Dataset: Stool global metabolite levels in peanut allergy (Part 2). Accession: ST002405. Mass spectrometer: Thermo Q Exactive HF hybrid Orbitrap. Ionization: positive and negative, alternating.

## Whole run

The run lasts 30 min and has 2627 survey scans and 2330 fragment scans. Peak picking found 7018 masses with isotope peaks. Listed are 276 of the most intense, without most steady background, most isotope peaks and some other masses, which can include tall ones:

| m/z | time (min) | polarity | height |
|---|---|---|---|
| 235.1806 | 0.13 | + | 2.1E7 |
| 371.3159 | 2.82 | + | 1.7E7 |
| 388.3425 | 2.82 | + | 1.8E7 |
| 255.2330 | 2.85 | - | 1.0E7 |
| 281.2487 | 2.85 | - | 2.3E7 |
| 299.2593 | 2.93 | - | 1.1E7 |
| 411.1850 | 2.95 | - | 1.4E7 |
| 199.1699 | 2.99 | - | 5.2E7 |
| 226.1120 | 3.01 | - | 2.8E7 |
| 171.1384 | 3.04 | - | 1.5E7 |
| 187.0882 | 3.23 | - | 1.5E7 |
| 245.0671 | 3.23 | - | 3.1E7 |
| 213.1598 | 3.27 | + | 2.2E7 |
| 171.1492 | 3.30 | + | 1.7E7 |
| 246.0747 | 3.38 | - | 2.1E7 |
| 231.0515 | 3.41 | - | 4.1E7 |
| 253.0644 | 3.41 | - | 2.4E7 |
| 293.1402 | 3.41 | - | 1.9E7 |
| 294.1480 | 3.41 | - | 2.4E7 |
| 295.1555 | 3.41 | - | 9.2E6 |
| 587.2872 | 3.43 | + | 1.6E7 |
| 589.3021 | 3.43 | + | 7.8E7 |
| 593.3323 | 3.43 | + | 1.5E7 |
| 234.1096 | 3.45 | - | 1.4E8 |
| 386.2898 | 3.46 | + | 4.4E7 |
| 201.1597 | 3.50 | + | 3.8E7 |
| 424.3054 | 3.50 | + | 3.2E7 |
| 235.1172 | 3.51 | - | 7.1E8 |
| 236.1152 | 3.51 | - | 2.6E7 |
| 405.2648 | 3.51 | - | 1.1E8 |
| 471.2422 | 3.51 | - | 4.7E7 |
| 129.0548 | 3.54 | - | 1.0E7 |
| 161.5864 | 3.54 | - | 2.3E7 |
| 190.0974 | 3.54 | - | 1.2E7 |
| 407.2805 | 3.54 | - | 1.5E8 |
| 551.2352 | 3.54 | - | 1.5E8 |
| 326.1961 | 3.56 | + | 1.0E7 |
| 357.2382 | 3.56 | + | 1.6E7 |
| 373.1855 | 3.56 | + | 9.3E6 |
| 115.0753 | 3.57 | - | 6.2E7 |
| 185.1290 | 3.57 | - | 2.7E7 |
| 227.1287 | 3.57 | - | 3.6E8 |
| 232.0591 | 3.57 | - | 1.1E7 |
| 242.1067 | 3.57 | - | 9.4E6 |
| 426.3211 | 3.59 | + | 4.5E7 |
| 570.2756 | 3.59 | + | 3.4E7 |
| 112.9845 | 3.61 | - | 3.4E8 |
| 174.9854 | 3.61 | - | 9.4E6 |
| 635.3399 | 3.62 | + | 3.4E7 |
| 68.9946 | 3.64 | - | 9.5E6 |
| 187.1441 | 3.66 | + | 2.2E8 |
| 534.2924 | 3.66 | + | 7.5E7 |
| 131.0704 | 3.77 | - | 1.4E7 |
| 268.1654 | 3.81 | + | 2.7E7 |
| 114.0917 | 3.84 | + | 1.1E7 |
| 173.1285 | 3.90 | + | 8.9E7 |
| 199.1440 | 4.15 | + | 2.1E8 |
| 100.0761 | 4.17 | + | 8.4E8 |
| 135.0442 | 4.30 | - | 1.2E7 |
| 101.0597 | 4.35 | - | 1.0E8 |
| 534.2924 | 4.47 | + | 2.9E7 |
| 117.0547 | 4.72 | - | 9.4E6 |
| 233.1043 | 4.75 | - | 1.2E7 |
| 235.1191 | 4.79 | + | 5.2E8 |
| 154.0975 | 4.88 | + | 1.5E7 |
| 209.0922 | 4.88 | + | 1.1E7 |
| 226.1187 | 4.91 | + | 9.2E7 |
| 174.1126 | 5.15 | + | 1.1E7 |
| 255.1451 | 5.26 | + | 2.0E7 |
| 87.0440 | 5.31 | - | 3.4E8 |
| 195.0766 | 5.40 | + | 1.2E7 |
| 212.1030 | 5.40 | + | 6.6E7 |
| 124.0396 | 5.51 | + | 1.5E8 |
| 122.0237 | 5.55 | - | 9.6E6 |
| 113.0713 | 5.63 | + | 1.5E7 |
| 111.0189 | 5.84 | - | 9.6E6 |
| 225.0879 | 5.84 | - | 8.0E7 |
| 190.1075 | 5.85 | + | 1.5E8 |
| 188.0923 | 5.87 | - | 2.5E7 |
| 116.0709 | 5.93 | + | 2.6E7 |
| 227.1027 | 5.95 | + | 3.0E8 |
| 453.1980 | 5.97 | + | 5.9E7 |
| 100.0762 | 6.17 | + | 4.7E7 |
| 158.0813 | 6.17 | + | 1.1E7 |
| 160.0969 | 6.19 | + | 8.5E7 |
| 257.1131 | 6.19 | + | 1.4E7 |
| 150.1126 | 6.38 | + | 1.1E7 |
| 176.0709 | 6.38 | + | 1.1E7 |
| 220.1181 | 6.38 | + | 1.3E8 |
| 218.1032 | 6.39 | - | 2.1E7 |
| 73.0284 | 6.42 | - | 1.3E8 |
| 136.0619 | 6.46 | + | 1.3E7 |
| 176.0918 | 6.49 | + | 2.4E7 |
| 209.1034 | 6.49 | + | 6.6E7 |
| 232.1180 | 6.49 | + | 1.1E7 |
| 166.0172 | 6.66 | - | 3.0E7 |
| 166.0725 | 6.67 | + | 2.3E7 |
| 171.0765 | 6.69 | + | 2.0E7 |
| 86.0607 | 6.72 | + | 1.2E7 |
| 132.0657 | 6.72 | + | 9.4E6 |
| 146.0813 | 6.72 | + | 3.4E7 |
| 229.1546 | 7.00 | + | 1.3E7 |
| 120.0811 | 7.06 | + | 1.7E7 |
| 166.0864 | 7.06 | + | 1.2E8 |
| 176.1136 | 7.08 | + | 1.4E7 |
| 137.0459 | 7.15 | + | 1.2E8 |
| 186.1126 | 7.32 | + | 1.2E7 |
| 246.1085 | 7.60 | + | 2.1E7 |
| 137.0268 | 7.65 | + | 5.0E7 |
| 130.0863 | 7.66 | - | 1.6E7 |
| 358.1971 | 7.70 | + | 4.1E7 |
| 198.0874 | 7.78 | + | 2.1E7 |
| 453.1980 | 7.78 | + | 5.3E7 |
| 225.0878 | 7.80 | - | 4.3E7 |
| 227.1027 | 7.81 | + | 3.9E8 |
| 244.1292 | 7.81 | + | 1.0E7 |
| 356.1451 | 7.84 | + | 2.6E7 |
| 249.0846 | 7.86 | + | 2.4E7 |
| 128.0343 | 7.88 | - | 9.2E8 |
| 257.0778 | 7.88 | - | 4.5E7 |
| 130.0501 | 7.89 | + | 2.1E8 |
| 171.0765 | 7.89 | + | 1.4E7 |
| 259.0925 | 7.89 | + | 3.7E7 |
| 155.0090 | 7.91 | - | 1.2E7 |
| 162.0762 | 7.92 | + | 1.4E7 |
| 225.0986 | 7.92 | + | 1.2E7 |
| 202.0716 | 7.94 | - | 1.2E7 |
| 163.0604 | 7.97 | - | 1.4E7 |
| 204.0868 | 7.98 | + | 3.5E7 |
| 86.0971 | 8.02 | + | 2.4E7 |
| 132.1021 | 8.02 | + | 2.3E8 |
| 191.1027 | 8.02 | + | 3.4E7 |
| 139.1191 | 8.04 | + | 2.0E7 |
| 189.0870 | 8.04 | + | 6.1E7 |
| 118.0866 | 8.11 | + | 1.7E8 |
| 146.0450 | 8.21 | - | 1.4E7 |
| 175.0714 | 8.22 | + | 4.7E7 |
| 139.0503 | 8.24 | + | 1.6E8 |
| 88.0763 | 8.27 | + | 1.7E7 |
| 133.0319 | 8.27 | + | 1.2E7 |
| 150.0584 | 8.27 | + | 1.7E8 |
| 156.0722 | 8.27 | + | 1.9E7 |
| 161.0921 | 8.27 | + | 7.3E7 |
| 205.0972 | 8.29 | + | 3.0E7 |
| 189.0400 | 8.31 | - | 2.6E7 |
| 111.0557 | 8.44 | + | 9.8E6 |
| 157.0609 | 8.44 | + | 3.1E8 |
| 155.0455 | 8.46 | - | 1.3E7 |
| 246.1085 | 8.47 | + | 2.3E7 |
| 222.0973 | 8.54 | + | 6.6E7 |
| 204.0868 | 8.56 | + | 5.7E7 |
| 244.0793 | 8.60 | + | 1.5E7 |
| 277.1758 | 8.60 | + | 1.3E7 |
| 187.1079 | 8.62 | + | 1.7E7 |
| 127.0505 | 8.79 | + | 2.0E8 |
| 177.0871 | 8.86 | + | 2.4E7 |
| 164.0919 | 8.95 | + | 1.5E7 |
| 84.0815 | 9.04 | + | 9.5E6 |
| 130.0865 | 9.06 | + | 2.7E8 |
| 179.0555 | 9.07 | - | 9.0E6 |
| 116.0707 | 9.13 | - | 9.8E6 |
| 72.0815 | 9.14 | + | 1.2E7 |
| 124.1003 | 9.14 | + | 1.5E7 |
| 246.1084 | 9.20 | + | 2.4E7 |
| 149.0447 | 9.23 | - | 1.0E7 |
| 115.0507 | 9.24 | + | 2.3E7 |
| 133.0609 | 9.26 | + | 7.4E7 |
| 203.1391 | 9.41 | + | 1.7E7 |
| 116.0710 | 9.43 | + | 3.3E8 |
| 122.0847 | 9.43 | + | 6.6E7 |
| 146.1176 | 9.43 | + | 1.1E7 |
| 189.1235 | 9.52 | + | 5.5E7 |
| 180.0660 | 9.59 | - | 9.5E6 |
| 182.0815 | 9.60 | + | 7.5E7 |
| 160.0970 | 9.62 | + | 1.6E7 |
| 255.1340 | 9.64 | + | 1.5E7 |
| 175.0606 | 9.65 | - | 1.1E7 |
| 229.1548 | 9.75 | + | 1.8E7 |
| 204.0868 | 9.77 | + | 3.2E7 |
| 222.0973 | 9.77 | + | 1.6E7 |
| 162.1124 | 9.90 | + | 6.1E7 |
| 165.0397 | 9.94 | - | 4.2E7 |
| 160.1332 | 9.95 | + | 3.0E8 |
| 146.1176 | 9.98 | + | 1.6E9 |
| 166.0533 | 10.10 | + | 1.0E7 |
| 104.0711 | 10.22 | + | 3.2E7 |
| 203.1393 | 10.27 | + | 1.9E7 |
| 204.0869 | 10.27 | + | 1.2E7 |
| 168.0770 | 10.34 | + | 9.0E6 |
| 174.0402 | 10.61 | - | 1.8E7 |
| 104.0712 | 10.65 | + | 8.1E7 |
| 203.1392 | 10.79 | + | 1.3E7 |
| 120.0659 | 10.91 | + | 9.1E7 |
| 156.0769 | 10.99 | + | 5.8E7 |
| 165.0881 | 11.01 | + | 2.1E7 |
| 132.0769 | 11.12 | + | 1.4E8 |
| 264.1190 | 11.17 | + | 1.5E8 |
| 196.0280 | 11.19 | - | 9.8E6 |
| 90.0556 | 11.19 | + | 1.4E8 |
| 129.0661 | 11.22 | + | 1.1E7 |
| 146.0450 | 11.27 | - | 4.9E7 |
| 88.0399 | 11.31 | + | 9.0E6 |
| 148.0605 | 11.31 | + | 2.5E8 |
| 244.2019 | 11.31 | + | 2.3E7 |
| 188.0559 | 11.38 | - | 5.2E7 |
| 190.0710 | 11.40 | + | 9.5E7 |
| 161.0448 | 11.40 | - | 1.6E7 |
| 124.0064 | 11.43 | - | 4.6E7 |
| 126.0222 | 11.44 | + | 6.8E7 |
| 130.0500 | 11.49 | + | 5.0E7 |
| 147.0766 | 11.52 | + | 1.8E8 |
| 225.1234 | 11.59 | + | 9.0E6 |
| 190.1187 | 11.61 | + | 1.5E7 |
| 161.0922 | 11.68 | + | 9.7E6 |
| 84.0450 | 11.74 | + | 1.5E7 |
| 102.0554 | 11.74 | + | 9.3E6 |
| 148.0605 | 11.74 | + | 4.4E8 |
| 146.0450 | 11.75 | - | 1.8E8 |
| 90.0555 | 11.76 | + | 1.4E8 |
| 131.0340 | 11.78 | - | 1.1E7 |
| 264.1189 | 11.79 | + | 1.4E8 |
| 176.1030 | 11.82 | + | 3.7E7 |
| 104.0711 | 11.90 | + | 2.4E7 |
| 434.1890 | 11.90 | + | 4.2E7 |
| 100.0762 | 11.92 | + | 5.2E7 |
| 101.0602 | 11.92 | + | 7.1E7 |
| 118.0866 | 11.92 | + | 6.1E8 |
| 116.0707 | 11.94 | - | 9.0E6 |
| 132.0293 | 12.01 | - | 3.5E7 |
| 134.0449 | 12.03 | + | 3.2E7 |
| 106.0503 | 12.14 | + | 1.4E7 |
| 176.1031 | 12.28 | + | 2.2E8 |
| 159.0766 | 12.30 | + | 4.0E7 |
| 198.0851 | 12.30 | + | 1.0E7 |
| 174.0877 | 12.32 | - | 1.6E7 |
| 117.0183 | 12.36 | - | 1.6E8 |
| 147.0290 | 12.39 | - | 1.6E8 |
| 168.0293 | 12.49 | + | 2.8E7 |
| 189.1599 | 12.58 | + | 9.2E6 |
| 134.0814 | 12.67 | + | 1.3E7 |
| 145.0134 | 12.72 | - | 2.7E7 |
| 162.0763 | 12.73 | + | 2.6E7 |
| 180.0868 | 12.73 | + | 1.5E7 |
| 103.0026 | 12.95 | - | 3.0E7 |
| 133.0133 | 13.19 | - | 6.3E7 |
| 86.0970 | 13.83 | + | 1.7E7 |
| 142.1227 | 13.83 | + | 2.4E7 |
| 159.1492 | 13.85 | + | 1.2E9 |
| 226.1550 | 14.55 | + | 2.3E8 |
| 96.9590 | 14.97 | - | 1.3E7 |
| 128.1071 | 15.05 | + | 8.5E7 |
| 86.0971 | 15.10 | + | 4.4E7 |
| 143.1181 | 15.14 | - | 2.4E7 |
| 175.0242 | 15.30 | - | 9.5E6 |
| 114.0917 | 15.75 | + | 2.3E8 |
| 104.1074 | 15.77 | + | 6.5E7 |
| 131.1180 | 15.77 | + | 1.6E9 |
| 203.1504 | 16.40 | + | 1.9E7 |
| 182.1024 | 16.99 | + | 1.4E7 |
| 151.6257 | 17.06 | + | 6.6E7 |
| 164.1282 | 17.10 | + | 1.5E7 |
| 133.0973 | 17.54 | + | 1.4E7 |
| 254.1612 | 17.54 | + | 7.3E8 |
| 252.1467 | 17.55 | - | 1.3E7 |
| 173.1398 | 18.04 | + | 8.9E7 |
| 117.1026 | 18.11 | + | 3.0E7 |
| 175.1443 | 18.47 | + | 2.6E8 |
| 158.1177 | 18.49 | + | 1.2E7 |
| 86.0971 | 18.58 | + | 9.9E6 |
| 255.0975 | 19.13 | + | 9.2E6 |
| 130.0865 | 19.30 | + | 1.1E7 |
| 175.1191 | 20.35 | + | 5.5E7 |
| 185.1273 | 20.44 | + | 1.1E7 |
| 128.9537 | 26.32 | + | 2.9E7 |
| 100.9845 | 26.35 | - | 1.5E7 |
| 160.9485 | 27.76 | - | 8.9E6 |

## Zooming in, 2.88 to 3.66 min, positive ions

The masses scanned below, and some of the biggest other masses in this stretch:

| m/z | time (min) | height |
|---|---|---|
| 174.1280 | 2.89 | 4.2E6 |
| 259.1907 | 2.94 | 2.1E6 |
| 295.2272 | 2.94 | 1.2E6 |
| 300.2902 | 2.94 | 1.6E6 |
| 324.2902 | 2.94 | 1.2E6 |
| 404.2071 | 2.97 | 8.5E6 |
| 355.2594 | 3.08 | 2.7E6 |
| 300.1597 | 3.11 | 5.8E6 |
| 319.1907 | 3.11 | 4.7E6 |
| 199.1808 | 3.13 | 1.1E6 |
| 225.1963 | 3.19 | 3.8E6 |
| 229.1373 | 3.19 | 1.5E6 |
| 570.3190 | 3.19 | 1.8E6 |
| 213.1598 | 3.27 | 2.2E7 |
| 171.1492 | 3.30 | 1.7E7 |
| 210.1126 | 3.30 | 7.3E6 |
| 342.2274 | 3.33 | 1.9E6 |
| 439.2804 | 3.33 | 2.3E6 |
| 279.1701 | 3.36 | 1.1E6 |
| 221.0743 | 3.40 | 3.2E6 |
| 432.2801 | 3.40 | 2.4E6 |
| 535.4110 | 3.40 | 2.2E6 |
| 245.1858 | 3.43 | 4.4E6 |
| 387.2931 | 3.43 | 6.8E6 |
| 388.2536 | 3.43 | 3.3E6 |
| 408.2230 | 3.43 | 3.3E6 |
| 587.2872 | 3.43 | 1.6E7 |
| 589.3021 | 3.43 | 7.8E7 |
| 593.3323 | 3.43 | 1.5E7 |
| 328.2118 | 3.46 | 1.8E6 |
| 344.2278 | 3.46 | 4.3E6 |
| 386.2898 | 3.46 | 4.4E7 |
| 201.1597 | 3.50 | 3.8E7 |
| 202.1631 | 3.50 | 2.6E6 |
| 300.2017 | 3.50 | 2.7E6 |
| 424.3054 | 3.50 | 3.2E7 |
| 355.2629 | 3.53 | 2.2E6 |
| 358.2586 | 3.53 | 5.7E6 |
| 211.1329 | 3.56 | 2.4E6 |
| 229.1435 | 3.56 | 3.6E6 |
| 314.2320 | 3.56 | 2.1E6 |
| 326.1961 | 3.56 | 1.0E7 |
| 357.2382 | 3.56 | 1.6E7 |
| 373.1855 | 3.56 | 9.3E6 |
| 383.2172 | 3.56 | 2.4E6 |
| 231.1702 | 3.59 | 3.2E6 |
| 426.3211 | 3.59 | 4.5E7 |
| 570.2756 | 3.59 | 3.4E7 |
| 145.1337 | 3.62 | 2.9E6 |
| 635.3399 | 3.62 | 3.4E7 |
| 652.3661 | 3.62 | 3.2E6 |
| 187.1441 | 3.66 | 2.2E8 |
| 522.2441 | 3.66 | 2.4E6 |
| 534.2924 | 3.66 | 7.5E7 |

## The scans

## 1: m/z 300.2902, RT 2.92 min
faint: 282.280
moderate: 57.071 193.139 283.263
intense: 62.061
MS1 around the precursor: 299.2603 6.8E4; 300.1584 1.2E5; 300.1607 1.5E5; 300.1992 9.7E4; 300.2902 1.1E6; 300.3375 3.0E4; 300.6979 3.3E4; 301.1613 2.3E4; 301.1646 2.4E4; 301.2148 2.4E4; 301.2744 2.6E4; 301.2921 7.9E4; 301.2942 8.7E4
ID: Putatively Palmitoylethanolamide (C18H37NO2, [M+H]+): CCCCCCCCCCCCCCCC(=O)NCCO In shorthand, NAE 16:0. Branching and double-bond position are not determined by this spectrum.

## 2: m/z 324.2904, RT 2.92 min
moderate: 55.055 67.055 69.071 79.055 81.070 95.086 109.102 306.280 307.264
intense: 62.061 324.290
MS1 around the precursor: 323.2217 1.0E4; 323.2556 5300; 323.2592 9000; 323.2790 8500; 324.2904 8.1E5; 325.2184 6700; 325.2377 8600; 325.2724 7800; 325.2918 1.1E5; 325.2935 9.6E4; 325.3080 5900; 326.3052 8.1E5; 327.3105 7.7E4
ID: Assigned ions: 95.086 C7H11+, 81.070 C6H9+, 69.071 C5H9+, 67.055 C5H7+, 62.061 C2H8NO+, 55.055 C4H7+. [M+H]+ of NAE 18:2, C20H37NO2.

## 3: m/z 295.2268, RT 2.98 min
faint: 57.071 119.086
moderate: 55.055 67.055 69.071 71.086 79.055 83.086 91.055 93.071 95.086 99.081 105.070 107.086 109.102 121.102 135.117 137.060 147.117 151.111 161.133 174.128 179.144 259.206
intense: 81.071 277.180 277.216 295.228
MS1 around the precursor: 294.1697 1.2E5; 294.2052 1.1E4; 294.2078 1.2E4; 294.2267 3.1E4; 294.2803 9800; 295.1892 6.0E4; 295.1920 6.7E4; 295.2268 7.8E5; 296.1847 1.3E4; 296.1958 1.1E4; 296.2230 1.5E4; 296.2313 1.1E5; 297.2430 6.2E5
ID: Peaks explained: 277.216 C18H29O2+, 179.144 C12H19O+, 81.071 C6H9+, 67.055 C5H7+. C18H31O3+; most likely C18H30O3 as [M+H]+. No structure assigned.

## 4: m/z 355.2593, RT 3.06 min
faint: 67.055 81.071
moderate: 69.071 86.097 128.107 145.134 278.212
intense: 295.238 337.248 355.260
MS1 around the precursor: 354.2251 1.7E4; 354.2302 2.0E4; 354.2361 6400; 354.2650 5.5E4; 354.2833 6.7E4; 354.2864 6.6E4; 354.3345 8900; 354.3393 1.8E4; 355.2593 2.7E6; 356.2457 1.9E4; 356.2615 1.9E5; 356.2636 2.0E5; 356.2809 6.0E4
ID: Ion formula probably C19H35N2O4+.

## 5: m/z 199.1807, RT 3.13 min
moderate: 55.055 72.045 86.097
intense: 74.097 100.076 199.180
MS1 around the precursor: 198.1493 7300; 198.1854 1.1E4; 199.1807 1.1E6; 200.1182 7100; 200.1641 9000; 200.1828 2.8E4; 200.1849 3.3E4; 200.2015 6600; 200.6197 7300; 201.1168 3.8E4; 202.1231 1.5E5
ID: Assigned product ions: 100.076 C5H10NO+, 74.097 C4H12N+. C11H23N2O+; most likely C11H22N2O as [M+H]+. No structure assigned.
Chance of each structure for C11H22N2O [M+H]+: 3-cyclohexyl-1,1-diethylurea, CCN(CC)C(=O)NC1CCCCC1 20% | other 80%

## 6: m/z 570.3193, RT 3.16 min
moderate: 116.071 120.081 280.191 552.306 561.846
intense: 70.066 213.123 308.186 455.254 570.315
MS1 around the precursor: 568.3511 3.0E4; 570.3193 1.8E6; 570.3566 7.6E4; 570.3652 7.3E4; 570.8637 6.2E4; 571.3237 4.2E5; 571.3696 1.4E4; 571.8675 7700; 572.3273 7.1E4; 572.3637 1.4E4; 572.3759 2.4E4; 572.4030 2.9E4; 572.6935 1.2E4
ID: Low-mass fragments fit 120.081 C8H10N+, 116.071 C5H10NO2+, 70.066 C4H8N+. No formula scored well. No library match.

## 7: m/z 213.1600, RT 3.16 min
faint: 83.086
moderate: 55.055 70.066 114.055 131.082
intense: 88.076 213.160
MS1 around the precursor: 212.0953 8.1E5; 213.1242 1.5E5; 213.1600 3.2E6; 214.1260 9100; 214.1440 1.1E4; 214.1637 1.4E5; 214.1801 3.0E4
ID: Ion formula C11H21N2O2+; adduct and structure open.

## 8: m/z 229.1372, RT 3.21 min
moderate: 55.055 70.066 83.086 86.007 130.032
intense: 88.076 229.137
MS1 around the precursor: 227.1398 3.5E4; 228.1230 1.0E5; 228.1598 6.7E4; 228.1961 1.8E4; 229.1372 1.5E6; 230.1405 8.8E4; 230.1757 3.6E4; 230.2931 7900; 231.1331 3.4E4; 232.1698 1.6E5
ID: Assigned ions: 130.032 C5H8NOS+, 88.076 C4H10NO+. Ion formula C11H21N2OS+; adduct and structure open. Class: Oxazinanes.

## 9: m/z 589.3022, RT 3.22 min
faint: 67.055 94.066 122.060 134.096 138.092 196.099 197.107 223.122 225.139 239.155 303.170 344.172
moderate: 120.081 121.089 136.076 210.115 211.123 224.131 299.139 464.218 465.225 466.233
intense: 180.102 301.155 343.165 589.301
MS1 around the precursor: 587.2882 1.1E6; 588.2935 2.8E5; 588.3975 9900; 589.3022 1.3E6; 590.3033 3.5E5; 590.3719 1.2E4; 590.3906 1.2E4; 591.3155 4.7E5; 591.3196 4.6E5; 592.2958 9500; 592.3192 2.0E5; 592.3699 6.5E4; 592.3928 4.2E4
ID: Ion formula probably C33H41N4O6+. This spectrum alone may not be enough to confirm it.
Chance of each structure for C33H40N4O6 [M+H]+: C=CC1=C(C)C(CC2=NC(=Cc3[nH]c(CC4NC(=O)C(C)=C4CC)c(C)c3CCC(=O)O)C(CCC(=O)O)=C2C)NC1=O 39% | other 61%

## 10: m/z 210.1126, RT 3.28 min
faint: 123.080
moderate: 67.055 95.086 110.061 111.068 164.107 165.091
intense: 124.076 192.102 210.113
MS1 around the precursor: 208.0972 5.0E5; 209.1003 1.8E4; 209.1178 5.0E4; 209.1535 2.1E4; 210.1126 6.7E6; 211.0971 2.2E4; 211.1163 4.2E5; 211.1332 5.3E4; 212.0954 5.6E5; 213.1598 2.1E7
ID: Fragments: 192.102 C11H14NO2+, 164.107 C10H14NO+, 124.076 C7H10NO+, 110.061 C6H8NO+, 95.086 C7H11+, 67.055 C5H7+. C11H16NO3+; most likely C11H15NO3 as [M+H]+. No structure assigned.

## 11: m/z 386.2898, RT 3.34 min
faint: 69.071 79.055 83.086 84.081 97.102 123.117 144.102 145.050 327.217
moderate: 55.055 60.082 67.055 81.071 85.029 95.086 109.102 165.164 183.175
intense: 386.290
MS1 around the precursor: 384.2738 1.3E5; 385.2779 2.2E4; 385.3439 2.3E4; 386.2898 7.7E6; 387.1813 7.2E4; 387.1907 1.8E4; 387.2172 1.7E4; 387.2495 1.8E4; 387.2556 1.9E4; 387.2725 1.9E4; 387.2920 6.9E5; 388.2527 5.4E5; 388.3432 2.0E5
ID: Fragments: 95.086 C7H11+, 67.055 C5H7+. Ion formula C21H40NO5+; adduct and structure open. Class: Fatty Acyls.

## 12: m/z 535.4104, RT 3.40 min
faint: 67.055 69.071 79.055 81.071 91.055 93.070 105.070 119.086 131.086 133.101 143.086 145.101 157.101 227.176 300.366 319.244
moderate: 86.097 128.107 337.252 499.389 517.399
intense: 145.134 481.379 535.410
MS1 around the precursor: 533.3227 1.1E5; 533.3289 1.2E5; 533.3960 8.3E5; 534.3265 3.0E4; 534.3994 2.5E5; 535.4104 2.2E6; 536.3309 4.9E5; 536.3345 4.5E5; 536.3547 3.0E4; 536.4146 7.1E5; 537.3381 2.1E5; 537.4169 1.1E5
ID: Assigned ions: 481.379 C31H49N2O2+, 145.134 C7H17N2O+, 86.097 C5H12N+. C31H55N2O5+; most likely C31H54N2O5 as [M+H]+. No structure assigned.

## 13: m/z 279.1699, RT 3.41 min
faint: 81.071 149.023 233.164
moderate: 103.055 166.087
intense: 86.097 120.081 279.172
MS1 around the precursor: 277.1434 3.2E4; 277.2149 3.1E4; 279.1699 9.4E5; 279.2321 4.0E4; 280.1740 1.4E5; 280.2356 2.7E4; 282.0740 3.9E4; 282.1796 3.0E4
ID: Assigned ions: 120.081 C8H10N+, 86.097 C5H12N+. Tentatively H-Phe-Leu-OH, CC(C)CC(NC(=O)C(N)Cc1ccccc1)C(=O)O or a related isomer (C15H22N2O3, [M+H]+).

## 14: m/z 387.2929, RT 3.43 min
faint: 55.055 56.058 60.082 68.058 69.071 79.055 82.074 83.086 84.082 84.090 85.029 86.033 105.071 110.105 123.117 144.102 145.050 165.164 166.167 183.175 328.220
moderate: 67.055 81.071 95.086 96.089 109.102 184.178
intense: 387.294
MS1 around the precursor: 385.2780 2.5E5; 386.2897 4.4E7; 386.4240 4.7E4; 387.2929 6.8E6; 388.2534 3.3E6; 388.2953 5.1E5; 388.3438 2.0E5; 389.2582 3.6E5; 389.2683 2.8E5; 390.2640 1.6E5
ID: Neutral losses: C3H9N to 328.220. Low-mass fragments fit 109.102 C8H13+, 95.086 C7H11+, 81.071 C6H9+, 67.055 C5H7+, 55.055 C4H7+. No formula scored well. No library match.

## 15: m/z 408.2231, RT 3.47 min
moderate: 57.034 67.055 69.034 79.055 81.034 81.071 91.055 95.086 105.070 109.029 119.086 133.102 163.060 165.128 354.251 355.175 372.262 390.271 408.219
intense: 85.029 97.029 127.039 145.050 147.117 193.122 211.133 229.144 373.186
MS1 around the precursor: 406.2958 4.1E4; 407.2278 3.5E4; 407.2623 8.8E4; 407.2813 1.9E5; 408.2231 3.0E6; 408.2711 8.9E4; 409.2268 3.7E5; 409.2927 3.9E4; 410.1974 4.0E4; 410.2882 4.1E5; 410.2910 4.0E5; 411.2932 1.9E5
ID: C18H34NO9+; most likely C18H30O9 as [M+NH4]+. No structure assigned.

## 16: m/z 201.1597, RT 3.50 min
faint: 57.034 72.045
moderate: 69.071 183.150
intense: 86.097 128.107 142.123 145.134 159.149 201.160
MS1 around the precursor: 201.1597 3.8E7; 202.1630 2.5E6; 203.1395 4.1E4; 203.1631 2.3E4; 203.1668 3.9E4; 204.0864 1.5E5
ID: Level 2: C10H20N2O2 | [M+H]+ | CCC(=O)NCCCCCNC(C)=O

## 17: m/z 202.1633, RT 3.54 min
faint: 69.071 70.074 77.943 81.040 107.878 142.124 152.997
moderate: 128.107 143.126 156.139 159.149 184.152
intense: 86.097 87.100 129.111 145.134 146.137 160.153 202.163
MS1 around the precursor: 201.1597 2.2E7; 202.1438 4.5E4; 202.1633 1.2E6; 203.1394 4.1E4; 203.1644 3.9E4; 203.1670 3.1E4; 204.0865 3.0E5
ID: Neutral losses: H2O to 184.152, C2H2O to 160.153. Ion formula C10H21N2O2+; adduct and structure open. The selected precursor is its M+1 isotope peak.

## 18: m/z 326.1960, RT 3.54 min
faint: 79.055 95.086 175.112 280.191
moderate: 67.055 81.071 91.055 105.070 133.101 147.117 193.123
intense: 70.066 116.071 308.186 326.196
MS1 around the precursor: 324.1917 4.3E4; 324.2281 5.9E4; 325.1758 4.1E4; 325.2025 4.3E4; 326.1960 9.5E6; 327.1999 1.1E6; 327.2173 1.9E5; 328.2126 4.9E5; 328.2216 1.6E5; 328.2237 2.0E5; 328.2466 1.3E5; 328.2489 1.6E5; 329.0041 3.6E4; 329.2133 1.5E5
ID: Ion formula C17H28NO5+; adduct and structure open.

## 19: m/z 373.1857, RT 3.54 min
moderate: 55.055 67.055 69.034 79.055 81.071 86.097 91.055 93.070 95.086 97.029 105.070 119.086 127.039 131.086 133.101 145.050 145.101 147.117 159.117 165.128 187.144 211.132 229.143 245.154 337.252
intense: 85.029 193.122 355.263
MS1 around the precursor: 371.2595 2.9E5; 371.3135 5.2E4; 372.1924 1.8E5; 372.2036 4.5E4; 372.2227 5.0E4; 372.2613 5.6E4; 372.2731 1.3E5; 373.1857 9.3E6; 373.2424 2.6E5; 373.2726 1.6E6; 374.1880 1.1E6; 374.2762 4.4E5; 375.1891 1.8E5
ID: Neutral losses: C6H10O5 to 211.132, C6H12O6 to 193.122. Ion formula C18H29O8+; adduct and structure open. This scan alone may not settle the call.

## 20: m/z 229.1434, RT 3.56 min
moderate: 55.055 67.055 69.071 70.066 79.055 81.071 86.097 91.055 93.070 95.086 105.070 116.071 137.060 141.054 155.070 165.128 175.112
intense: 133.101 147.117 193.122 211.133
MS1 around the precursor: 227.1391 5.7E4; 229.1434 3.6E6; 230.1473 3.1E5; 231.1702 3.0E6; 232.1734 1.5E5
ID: Fragments: 211.133 C12H19O3+, 193.122 C12H17O2+, 147.117 C11H15+, 133.101 C10H13+. Precursor ion composition C12H21O4+; no structure assigned.

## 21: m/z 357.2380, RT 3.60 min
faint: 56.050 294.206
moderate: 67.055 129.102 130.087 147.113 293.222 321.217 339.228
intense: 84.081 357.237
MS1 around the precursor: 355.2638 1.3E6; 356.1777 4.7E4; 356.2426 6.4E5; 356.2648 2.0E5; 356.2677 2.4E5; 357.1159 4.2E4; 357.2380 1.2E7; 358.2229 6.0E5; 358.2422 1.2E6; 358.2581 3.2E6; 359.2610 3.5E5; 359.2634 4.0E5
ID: Peaks explained: 147.113 C6H15N2O2+, 130.087 C6H12NO2+, 129.102 C6H13N2O+, 84.081 C5H10N+. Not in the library, but it fragments like FA 12:2 amide of lysine offset by +31.9898 = +O2. Formula C18H32N2O5, [M+H]+. Probably two more oxygens; the site is not known. The formula is firmer than the structure.

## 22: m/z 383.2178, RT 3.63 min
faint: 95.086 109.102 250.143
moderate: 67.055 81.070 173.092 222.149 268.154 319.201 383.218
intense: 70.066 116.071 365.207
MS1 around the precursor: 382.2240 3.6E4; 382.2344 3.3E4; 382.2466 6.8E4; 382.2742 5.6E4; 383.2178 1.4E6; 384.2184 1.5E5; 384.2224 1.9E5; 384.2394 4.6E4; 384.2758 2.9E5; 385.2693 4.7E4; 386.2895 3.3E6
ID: Ion formula probably C19H31N2O6+.

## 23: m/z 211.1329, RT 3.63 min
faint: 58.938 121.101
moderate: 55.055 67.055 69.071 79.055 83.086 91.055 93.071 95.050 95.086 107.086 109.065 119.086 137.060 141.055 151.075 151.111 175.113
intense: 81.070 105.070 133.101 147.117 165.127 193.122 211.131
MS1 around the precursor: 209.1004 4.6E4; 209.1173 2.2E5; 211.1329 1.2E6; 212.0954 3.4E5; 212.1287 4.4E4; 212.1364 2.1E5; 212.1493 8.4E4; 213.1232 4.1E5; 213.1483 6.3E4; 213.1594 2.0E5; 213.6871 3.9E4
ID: Appears at about the same time as scan 19, whose fragments include this mass, so it may be a piece formed before the scan. From this scan alone: Ion formula C12H19O3+; adduct and structure open.

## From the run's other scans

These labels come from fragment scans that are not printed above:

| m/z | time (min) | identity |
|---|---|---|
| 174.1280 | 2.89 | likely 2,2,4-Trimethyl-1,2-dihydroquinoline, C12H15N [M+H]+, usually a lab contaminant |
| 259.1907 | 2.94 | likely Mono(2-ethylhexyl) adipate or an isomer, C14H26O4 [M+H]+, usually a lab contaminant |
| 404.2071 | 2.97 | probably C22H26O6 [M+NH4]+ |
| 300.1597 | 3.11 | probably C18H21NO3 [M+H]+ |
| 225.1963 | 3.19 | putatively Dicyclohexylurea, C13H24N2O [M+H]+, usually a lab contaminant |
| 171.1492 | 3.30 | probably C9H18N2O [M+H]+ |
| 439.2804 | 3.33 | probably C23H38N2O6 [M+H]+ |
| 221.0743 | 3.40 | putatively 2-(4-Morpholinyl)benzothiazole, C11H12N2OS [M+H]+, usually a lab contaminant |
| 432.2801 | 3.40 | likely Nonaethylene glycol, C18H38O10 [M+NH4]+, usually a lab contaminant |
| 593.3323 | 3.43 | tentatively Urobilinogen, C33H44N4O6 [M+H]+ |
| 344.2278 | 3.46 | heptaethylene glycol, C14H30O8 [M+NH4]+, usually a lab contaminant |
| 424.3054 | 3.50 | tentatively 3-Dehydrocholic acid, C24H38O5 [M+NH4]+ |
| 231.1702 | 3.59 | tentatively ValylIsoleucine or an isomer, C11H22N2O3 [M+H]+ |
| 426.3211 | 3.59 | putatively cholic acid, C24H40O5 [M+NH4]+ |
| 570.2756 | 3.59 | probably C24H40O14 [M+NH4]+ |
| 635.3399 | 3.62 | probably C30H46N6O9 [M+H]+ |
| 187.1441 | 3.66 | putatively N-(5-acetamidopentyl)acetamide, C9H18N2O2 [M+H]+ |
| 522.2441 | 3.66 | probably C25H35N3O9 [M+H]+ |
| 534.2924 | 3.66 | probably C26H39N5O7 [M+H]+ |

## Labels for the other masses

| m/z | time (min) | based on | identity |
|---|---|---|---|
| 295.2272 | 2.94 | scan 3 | probably C18H30O3 [M+H]+ |
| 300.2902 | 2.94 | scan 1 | putatively Palmitoylethanolamide or an isomer, C18H37NO2 [M+H]+ |
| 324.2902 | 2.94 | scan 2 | NAE 18:2, C20H37NO2 [M+H]+ |
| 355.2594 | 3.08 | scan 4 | tentatively C19H35N2O4+ |
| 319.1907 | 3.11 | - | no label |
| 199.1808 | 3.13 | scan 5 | probably C11H22N2O [M+H]+ |
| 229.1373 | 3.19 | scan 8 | C11H21N2OS+ |
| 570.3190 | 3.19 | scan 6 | no label |
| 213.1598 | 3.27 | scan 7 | C11H21N2O2+ |
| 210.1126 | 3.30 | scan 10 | probably C11H15NO3 [M+H]+ |
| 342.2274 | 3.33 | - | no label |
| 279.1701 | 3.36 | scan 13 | tentatively H-Phe-Leu-OH or an isomer, C15H22N2O3 [M+H]+ |
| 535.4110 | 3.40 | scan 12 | probably C31H54N2O5 [M+H]+ |
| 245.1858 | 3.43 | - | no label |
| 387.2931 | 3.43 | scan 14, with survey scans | probably an isotope peak of 386.2898 |
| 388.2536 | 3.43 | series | probably an ethoxylated polymer, in a series 44.026 Da apart in neutral mass |
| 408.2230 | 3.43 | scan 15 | probably C18H30O9 [M+NH4]+ |
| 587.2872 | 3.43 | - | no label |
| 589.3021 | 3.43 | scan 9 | tentatively C33H41N4O6+ |
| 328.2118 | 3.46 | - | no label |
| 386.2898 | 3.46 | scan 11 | C21H40NO5+ |
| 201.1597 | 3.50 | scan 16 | putatively CCC(=O)NCCCCCNC(C)=O, C10H20N2O2 [M+H]+ |
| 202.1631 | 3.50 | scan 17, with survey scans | probably an isotope peak of 201.1597 |
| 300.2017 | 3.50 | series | probably an ethoxylated polymer, in a series 44.026 Da apart in neutral mass |
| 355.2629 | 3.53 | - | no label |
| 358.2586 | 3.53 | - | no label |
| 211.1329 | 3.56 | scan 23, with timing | C12H19O3+, probably an in-source fragment of the molecule that gives 373.1855 (C18H29O8+) |
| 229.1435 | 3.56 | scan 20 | C12H21O4+ |
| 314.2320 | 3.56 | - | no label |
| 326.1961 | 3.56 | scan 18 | C17H28NO5+ |
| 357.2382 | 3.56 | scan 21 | probably C18H32N2O5 [M+H]+ |
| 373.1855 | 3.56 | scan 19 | probably C18H29O8+ |
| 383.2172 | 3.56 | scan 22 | tentatively C19H31N2O6+ |
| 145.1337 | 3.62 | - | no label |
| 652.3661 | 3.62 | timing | probably [M+NH4]+ of the molecule that gives 635.3399 (C30H46N6O9) |

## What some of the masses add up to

- At 3.62 min, 2 masses probably come from one molecule, C30H46N6O9: 635.3399 [M+H]+ and 652.3661 [M+NH4]+.